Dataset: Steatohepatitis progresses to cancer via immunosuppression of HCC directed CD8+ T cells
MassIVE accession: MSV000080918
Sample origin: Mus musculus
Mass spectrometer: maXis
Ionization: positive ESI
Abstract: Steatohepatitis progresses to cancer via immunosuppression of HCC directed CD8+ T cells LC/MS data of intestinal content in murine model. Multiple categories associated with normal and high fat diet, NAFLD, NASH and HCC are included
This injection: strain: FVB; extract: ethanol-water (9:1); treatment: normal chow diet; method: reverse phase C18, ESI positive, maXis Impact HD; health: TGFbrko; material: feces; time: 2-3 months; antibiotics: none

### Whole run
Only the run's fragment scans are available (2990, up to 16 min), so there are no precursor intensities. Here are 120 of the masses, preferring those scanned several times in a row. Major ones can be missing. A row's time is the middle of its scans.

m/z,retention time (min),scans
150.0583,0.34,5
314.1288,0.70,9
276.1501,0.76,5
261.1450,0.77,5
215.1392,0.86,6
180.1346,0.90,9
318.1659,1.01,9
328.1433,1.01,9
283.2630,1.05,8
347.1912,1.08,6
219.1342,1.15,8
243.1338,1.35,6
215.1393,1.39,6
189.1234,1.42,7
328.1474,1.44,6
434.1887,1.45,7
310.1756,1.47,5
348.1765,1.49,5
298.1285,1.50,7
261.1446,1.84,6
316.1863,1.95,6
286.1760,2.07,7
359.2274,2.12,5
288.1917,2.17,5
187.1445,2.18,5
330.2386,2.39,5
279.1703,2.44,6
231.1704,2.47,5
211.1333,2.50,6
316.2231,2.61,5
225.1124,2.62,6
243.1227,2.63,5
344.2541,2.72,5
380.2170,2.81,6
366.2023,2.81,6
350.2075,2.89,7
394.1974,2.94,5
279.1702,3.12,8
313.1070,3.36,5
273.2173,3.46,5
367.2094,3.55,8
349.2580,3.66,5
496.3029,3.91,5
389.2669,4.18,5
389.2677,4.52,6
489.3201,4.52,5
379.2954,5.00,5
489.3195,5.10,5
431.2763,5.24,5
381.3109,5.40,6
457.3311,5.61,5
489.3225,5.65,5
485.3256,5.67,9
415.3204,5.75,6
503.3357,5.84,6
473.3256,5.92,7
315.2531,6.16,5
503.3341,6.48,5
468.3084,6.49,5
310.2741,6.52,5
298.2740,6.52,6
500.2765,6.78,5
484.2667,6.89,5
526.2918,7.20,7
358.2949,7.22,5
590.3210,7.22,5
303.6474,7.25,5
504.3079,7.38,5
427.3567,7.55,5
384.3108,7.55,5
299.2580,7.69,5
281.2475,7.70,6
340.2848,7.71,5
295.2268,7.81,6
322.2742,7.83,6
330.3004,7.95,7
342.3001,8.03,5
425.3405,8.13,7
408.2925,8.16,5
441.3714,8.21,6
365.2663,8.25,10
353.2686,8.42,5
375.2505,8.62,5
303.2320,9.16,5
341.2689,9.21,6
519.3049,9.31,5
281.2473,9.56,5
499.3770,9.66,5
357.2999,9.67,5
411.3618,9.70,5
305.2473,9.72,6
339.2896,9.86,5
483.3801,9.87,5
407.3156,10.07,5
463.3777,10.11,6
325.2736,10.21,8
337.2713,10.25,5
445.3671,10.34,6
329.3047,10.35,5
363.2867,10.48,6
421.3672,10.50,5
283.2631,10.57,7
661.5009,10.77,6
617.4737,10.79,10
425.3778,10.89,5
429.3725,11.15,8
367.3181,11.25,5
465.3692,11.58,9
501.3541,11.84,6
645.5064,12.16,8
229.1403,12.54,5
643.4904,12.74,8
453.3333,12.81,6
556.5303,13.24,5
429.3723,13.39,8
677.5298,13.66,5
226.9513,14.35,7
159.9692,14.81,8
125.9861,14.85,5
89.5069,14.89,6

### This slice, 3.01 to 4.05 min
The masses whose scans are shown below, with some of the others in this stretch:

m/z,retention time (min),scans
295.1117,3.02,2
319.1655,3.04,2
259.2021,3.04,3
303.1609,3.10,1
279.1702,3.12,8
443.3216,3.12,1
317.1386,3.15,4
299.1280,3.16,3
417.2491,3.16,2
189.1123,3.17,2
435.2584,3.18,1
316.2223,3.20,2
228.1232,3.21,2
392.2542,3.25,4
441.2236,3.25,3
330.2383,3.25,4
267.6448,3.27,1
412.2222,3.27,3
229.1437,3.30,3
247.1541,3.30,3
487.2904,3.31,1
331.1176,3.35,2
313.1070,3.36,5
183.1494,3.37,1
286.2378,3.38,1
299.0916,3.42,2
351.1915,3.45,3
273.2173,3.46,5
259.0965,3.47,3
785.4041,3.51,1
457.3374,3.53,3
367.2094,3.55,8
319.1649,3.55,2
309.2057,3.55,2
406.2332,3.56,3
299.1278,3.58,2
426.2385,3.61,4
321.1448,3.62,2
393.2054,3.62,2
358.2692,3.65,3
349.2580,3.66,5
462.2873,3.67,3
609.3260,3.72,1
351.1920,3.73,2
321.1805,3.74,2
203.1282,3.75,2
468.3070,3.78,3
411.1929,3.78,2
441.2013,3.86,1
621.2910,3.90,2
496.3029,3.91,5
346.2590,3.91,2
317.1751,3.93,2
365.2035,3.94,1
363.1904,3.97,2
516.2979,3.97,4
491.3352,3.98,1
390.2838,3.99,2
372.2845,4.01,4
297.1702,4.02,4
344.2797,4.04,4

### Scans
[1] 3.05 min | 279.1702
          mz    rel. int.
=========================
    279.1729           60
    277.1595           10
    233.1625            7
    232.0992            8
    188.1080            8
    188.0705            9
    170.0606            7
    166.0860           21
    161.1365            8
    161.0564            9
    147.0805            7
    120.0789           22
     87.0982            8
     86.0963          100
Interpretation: Candidate ion formulas, none certain: C15H23N2O3+, score 0.92. If right, neutral C15H22N2O3, [M+H]+. If C15H23N2O3+: assigned product ions: 188.1080 C12H14NO+, 166.0860 C9H12NO2+, 147.0805 C10H11O+, 86.0963 C5H12N+.

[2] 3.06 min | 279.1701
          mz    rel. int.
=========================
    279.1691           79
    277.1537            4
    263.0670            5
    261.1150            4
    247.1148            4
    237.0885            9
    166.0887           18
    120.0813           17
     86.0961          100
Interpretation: [M+H]+ of C15H22N2O3; a weak lead is H-Ile-Phe, CCC(C)C(N)C(=O)NC(Cc1ccccc1)C(=O)O or something close to it.
Chance of each structure for C15H22N2O3 [M+H]+:
0.33 H-Ile-Phe, CCC(C)C(N)C(=O)NC(Cc1ccccc1)C(=O)O
0.22 H-Leu-Phe-OH, CC(C)CC(N)C(=O)NC(Cc1ccccc1)C(=O)O
0.45 none of these
Annotated peaks:
279.1691 precursor
120.0813 C8H10N+ (C7H13NO3 lost)
86.0961 C5H12N+ (C10H11NO3 lost)

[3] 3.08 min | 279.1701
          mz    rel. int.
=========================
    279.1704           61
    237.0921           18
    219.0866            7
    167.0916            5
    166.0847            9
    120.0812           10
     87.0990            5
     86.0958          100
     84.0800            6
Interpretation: Ion C15H23N2O3+, likely [M+H]+ of C15H22N2O3; structure open. Class: Carboxylic acids and derivatives.
Chance of each structure for C15H22N2O3 [M+H]+:
0.19 H-Leu-Phe-OH, CC(C)CC(N)C(=O)NC(Cc1ccccc1)C(=O)O
0.09 H-Ile-Phe, CCC(C)C(N)C(=O)NC(Cc1ccccc1)C(=O)O
0.03 tolycaine, CCN(CC)CC(=O)Nc1c(C)cccc1C(=O)OC
0.69 none of these
Annotated peaks:
279.1704 precursor
120.0812 C8H10N+ (C7H13NO3 lost)
86.0958 C5H12N+ (C10H11NO3 lost)
84.0800 C5H10N+ (C10H13NO3 lost)

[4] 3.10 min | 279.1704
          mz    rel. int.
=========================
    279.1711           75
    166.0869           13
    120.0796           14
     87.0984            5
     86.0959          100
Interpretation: Ion C15H23N2O3+, likely [M+H]+ of C15H22N2O3; structure open. A better scan would help confirm this.
Chance of each structure for C15H22N2O3 [M+H]+:
0.17 H-Leu-Phe-OH, CC(C)CC(N)C(=O)NC(Cc1ccccc1)C(=O)O
0.08 H-Ile-Phe, CCC(C)C(N)C(=O)NC(Cc1ccccc1)C(=O)O
0.03 tolycaine, CCN(CC)CC(=O)Nc1c(C)cccc1C(=O)OC
0.72 none of these
Annotated peaks:
279.1711 precursor
166.0869 C9H12NO2+ (C6H11NO lost)
86.0959 C5H12N+ (C10H11NO3 lost)

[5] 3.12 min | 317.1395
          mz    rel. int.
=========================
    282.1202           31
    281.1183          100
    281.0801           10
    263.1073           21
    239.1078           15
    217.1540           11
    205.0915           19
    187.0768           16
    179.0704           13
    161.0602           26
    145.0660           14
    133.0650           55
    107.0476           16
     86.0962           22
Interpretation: Neutral losses: 2 H2O to 281.1183, 3 H2O to 263.1073. Small ions: 86.0962 C5H12N+. Often a marker: 86.0962 (leucine or isoleucine immonium); isomers are possible.

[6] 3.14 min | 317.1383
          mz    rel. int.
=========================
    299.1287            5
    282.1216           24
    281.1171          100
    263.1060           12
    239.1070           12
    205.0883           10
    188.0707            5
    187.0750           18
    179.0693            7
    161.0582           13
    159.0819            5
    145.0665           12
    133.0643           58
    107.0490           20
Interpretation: Ion C18H21O5+, likely [M+H]+ of C18H20O5; structure open.
Annotated peaks:
299.1287 C18H19O4+ (H2O lost)
281.1171 C18H17O3+ (2 H2O lost)
263.1060 C18H15O2+ (3 H2O lost)
239.1070 C16H15O2+ (C2H6O3 lost)
187.0750 C12H11O2+ (C6H10O3 lost)
133.0643 C9H9O+ (C9H12O4 lost)
107.0490 C7H7O+

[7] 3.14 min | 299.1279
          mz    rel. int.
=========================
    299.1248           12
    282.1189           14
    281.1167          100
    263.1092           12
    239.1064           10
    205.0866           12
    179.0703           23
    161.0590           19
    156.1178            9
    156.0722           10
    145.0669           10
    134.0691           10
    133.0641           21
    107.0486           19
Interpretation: Appears at about the same time as scan 6, and together they fit one molecule, C18H20O5, as [M+H]+ there and [M+H-H2O]+ here. The ion is then C18H19O4+.
Chance of each structure for C18H18O4 [M+H]+:
0.25 Enterolactone, O=C1OCC(Cc2cccc(O)c2)C1Cc1cccc(O)c1
0.75 none of these
Annotated peaks:
299.1248 precursor
281.1167 C18H17O3+ (H2O lost)
239.1064 C16H15O2+ (C2H4O2 lost)
205.0866 C12H13O3+ (C6H6O lost)
179.0703 C10H11O3+ (C8H8O lost)
161.0590 C10H9O2+ (C8H10O2 lost)
133.0641 C9H9O+ (C9H10O3 lost)
107.0486 C7H7O+ (C11H12O3 lost)

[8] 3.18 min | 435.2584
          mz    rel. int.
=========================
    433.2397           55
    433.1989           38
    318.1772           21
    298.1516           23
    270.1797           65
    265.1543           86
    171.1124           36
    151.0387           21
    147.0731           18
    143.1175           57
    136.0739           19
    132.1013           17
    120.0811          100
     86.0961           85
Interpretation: Best ion formula, uncertain: C20H36N4NaO5+. Another ion of the same compound would help confirm this.
Annotated peaks:
318.1772 C15H25N3NaO3+ (C5H11NO2 lost)
270.1797 C11H25N3NaO3+ (C9H11NO2 lost)
265.1543 C14H21N2O3+ (C6H15N2NaO2 lost)
171.1124 C8H15N2O2+
151.0387 C8H7O3+
143.1175 C7H15N2O+
136.0739 C6H11NNaO+
132.1013 C6H14NO2+
120.0811 C8H10N+
86.0961 C5H12N+

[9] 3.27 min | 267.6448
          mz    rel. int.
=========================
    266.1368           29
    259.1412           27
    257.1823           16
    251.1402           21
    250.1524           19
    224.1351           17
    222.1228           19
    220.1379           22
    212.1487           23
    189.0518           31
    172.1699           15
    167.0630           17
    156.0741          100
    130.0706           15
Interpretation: Unassigned.

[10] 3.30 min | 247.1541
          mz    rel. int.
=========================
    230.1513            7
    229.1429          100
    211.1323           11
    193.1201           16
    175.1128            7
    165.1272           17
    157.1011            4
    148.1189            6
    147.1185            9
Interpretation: Ion C12H23O5+, likely [M+H]+ of C12H22O5; structure open.
Annotated peaks:
229.1429 C12H21O4+ (H2O lost)
211.1323 C12H19O3+ (2 H2O lost)
165.1272 C11H17O+
157.1011 C12H13+

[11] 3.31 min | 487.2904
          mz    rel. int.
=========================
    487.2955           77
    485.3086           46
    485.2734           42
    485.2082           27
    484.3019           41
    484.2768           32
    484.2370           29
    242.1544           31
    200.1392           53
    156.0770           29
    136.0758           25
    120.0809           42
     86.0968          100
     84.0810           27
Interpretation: Small ions: 136.0758 C8H10NO+, 120.0809 C8H10N+, 86.0968 C5H12N+, 84.0810 C5H10N+. Often a marker: 136.0758 (tyrosine immonium), 120.0809 (phenylalanine immonium), 86.0968 (leucine or isoleucine immonium); isomers are possible.

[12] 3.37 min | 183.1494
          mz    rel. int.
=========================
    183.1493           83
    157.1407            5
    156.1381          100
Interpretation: Ion C10H19N2O+, likely [M+H]+ of C10H18N2O; structure open.
Annotated peaks:
183.1493 precursor
156.1381 C9H18NO+ (HCN lost)

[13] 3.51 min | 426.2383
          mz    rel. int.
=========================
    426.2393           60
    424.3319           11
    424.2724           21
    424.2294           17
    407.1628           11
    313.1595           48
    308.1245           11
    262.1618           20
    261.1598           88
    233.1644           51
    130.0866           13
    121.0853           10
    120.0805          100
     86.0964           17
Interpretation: Ion C24H32N3O4+, likely [M+H]+ of C24H31N3O4; structure open.
Chance of each structure for C24H31N3O4 [M+H]+:
0.20 Phe-Leu-Phe, CC(C)CC(NC(=O)C(N)Cc1ccccc1)C(=O)NC(Cc1ccccc1)C(=O)O
0.12 Phe-Ile-Phe, CCC(C)C(NC(=O)C(N)Cc1ccccc1)C(=O)NC(Cc1ccccc1)C(=O)O
0.09 Leu-Phe-Phe, CC(C)CC(N)C(=O)NC(Cc1ccccc1)C(=O)NC(Cc1ccccc1)C(=O)O
0.07 Phe-Phe-Leu, CC(C)CC(NC(=O)C(Cc1ccccc1)NC(=O)C(N)Cc1ccccc1)C(=O)O
0.04 Ile-Phe-Phe, CCC(C)C(N)C(=O)NC(Cc1ccccc1)C(=O)NC(Cc1ccccc1)C(=O)O
0.48 none of these
Annotated peaks:
426.2393 precursor
313.1595 C23H21O+
261.1598 C15H21N2O2+ (C9H11NO2 lost)
233.1644 C14H21N2O+ (C10H11NO3 lost)
130.0866 C6H12NO2+
120.0805 C8H10N+
86.0964 C5H12N+

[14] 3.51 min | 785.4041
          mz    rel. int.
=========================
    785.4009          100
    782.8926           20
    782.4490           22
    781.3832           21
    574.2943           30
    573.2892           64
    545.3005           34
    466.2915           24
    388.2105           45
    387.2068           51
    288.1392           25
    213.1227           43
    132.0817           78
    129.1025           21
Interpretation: Small ions: 132.0817 C9H10N+, 129.1025 C6H13N2O+.

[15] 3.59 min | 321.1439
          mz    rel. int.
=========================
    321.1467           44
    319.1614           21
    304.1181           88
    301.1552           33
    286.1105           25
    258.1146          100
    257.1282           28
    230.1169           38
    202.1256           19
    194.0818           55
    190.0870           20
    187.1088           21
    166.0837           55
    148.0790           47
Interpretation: Best ion formula, uncertain: C16H21N2O5+.

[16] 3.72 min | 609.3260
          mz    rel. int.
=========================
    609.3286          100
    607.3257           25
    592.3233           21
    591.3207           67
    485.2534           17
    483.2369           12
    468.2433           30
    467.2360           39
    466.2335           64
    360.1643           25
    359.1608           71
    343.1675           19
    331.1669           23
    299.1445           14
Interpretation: Ion C33H45N4O7+, likely [M+H]+ of C33H44N4O7; structure open.
Annotated peaks:
609.3286 precursor
591.3207 C33H43N4O6+ (H2O lost)
485.2534 C28H37O7+ (C5H8N4 lost)
483.2369 C28H35O7+ (C5H10N4 lost)
468.2433 C30H32N2O3+•
466.2335 C26H32N3O5+ (C7H13NO2 lost)
359.1608 C19H23N2O5+
343.1675 C22H21N3O+•
331.1669 C18H23N2O4+
299.1445 C22H19O+

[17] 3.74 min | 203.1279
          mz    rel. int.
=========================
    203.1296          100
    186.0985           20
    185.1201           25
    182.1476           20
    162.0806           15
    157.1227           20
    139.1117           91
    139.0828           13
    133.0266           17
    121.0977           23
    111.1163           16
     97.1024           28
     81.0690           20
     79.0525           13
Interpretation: Neutral losses: CH2O2 to 157.1227, CH2O2 + H2O to 139.1117. Small ions: 157.1227 C9H17O2+, 111.1163 C8H15+.

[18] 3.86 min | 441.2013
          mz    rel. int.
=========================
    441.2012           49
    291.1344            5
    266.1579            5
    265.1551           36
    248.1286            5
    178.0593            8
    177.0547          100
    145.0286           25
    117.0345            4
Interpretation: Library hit: Diferuloyl putrescine; C24H28N2O6; [M+H]+; COc1cc(C=CC(=O)NCCCCNC(=O)C=Cc2ccc(O)c(OC)c2)ccc1O.
Annotated peaks:
441.2012 precursor
291.1344 C15H19N2O4+ (C9H10O2 lost)
265.1551 C14H21N2O3+ (C10H8O3 lost)
248.1286 C14H18NO3+ (C10H11NO3 lost)
177.0547 C10H9O3+ feruloyl acylium
145.0286 C9H5O2+
117.0345 C8H5O+

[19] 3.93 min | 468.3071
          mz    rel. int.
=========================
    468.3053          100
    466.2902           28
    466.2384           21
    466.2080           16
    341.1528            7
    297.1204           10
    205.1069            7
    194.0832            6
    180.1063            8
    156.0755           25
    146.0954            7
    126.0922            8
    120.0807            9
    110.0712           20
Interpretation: Best ion formula, uncertain: C24H42N3O6+. A better scan would help confirm this.

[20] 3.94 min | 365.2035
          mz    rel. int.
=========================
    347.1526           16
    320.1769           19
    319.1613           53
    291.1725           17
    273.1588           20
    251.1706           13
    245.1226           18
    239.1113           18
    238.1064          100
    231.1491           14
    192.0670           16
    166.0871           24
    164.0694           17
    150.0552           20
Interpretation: Neutral losses: C2H6O to 319.1613. Small ions: 166.0871 C9H12NO2+. Candidate ion formulas, none certain: C14H29N4O7+, score 0.08.

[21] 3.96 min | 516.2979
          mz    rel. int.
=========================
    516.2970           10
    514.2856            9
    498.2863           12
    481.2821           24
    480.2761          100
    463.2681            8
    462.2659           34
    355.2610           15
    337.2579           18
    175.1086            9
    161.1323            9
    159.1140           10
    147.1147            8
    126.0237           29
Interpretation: Tentatively taurohyocholic acid, CC(CCC(=O)NCCS(=O)(=O)O)C1CCC2C3C(O)C(O)C4CC(O)CCC4(C)C3CCC12C (C26H45NO7S, [M+H]+).
Chance of each structure for C26H45NO7S [M+H]+:
0.54 taurohyocholic acid, CC(CCC(=O)NCCS(=O)(=O)O)C1CCC2C3C(O)C(O)C4CC(O)CCC4(C)C3CCC12C
0.07 CC(CCC(=O)NCCS(=O)(=O)O)C1CCC2C3CC(O)C4CC(O)CCC4(C)C3CC(O)C12C
0.05 CC(CCC(=O)NCCS(=O)(=O)O)C1CCC2C3(O)CCC4CC(O)CCC4(C)C3CC(O)C12C
0.34 none of these
Annotated peaks:
516.2970 precursor
498.2863 C26H44NO6S+ (H2O lost)
480.2761 C26H42NO5S+ (2 H2O lost)
462.2659 C26H40NO4S+ (3 H2O lost)
161.1323 C12H17+

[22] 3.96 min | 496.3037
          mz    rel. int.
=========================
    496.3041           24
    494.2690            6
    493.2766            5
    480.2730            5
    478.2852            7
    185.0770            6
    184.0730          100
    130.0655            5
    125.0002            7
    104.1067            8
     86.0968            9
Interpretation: Tentatively the lipid PC 15:0 (C23H46NO8P, [M+H]+).
Annotated peaks:
496.3041 precursor
480.2730 C22H43NO8P+ (CH4 lost)
184.0730 C5H15NO4P+
130.0655 C9H8N+
125.0002 C2H6O4P+
104.1067 C5H14NO+
86.0968 C5H12N+

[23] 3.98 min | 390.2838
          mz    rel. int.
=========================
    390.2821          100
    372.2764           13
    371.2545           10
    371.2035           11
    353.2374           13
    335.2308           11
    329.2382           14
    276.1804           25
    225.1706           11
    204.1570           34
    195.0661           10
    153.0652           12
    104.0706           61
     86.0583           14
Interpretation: Small ions: 104.0706 C4H10NO2+.

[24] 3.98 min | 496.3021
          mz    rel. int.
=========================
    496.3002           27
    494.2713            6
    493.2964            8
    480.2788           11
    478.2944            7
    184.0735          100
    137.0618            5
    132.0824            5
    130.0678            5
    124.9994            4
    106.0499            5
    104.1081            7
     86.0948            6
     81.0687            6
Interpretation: Tentatively the lipid PC 15:0 (C23H46NO8P, [M+H]+).
Annotated peaks:
496.3002 precursor
478.2944 C23H45NO7P+ (H2O lost)
184.0735 C5H15NO4P+
124.9994 C2H6O4P+
106.0499 C3H8NO3+

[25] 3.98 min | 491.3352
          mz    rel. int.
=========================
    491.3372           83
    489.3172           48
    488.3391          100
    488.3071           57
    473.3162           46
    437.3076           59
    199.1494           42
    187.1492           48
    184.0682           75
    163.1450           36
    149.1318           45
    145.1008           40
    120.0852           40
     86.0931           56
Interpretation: Best ion formula, uncertain: C29H47O6+. A better scan would help confirm this. Much of the strong signal is not assigned to this ion.

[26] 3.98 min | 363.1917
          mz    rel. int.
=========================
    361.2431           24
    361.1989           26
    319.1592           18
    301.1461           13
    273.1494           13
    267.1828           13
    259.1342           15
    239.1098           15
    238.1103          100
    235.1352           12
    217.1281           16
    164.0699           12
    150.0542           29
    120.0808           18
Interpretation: Small ions: 120.0808 C8H10N+. Often a marker: 120.0808 (phenylalanine immonium); isomers are possible.

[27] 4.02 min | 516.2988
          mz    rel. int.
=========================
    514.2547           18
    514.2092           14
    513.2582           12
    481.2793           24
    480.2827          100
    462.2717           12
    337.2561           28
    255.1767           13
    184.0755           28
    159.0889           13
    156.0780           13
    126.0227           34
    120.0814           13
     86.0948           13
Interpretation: Ion C26H46NO7S+, likely [M+H]+ of C26H45NO7S; structure open.

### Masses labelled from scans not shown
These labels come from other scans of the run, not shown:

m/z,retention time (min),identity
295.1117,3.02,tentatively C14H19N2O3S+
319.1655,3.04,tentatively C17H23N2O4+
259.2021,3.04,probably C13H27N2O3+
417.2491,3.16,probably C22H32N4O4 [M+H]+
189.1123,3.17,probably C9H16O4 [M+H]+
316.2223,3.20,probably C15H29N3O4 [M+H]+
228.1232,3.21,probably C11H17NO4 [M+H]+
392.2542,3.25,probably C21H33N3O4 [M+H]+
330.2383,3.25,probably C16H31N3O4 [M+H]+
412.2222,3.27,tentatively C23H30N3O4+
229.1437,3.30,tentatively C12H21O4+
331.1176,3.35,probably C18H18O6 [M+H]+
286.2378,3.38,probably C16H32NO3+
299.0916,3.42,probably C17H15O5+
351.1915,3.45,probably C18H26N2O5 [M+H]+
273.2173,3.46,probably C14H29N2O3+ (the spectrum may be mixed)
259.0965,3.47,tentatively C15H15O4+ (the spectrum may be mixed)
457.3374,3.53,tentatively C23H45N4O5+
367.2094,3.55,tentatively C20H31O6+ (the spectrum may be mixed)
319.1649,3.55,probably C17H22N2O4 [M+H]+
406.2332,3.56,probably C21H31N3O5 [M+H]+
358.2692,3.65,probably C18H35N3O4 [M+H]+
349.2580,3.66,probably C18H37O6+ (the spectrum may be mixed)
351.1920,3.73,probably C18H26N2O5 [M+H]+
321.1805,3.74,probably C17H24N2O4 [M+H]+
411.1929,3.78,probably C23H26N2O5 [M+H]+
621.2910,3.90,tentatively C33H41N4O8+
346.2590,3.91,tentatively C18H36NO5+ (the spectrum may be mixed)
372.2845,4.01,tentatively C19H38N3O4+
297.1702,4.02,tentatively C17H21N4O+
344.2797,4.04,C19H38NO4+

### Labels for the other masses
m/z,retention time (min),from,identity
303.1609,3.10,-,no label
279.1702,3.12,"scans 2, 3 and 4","tentatively H-Ile-Phe or an isomer, C15H22N2O3 [M+H]+"
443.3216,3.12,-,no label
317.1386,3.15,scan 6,probably C18H20O5 [M+H]+
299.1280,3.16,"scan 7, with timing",probably [M+H-H2O]+ of the molecule that gives 317.1386 (C18H20O5)
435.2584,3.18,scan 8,tentatively C20H36N4NaO5+
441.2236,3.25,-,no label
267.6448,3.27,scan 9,no label
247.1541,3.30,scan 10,probably C12H22O5 [M+H]+
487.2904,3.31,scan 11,no label
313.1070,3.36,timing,probably [M+H-H2O]+ of the molecule that gives 331.1176 (C18H18O6)
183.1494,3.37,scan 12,probably C10H18N2O [M+H]+
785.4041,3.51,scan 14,no label
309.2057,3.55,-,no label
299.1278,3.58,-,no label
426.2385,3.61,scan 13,probably C24H31N3O4 [M+H]+
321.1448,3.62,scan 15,tentatively C16H21N2O5+
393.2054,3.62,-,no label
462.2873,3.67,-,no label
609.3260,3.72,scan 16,probably C33H44N4O7 [M+H]+
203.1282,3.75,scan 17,no label
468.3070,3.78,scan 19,tentatively C24H42N3O6+
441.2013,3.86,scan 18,"putatively Diferuloyl putrescine, C24H28N2O6 [M+H]+"
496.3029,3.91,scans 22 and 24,"tentatively PC 15:0, C23H46NO8P [M+H]+"
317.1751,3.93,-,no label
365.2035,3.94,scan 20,no label
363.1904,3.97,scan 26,no label
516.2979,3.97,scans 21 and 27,"tentatively taurohyocholic acid, C26H45NO7S [M+H]+"
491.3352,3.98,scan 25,tentatively C29H47O6+ (the spectrum may be mixed)
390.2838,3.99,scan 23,no label

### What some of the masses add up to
- At 3.15 min, 2 masses probably come from one molecule, C18H20O5: 317.1386 [M+H]+ and 299.1280 [M+H-H2O]+.
- At 3.35 min, 2 masses probably come from one molecule, C18H18O6: 331.1176 [M+H]+ and 313.1070 [M+H-H2O]+.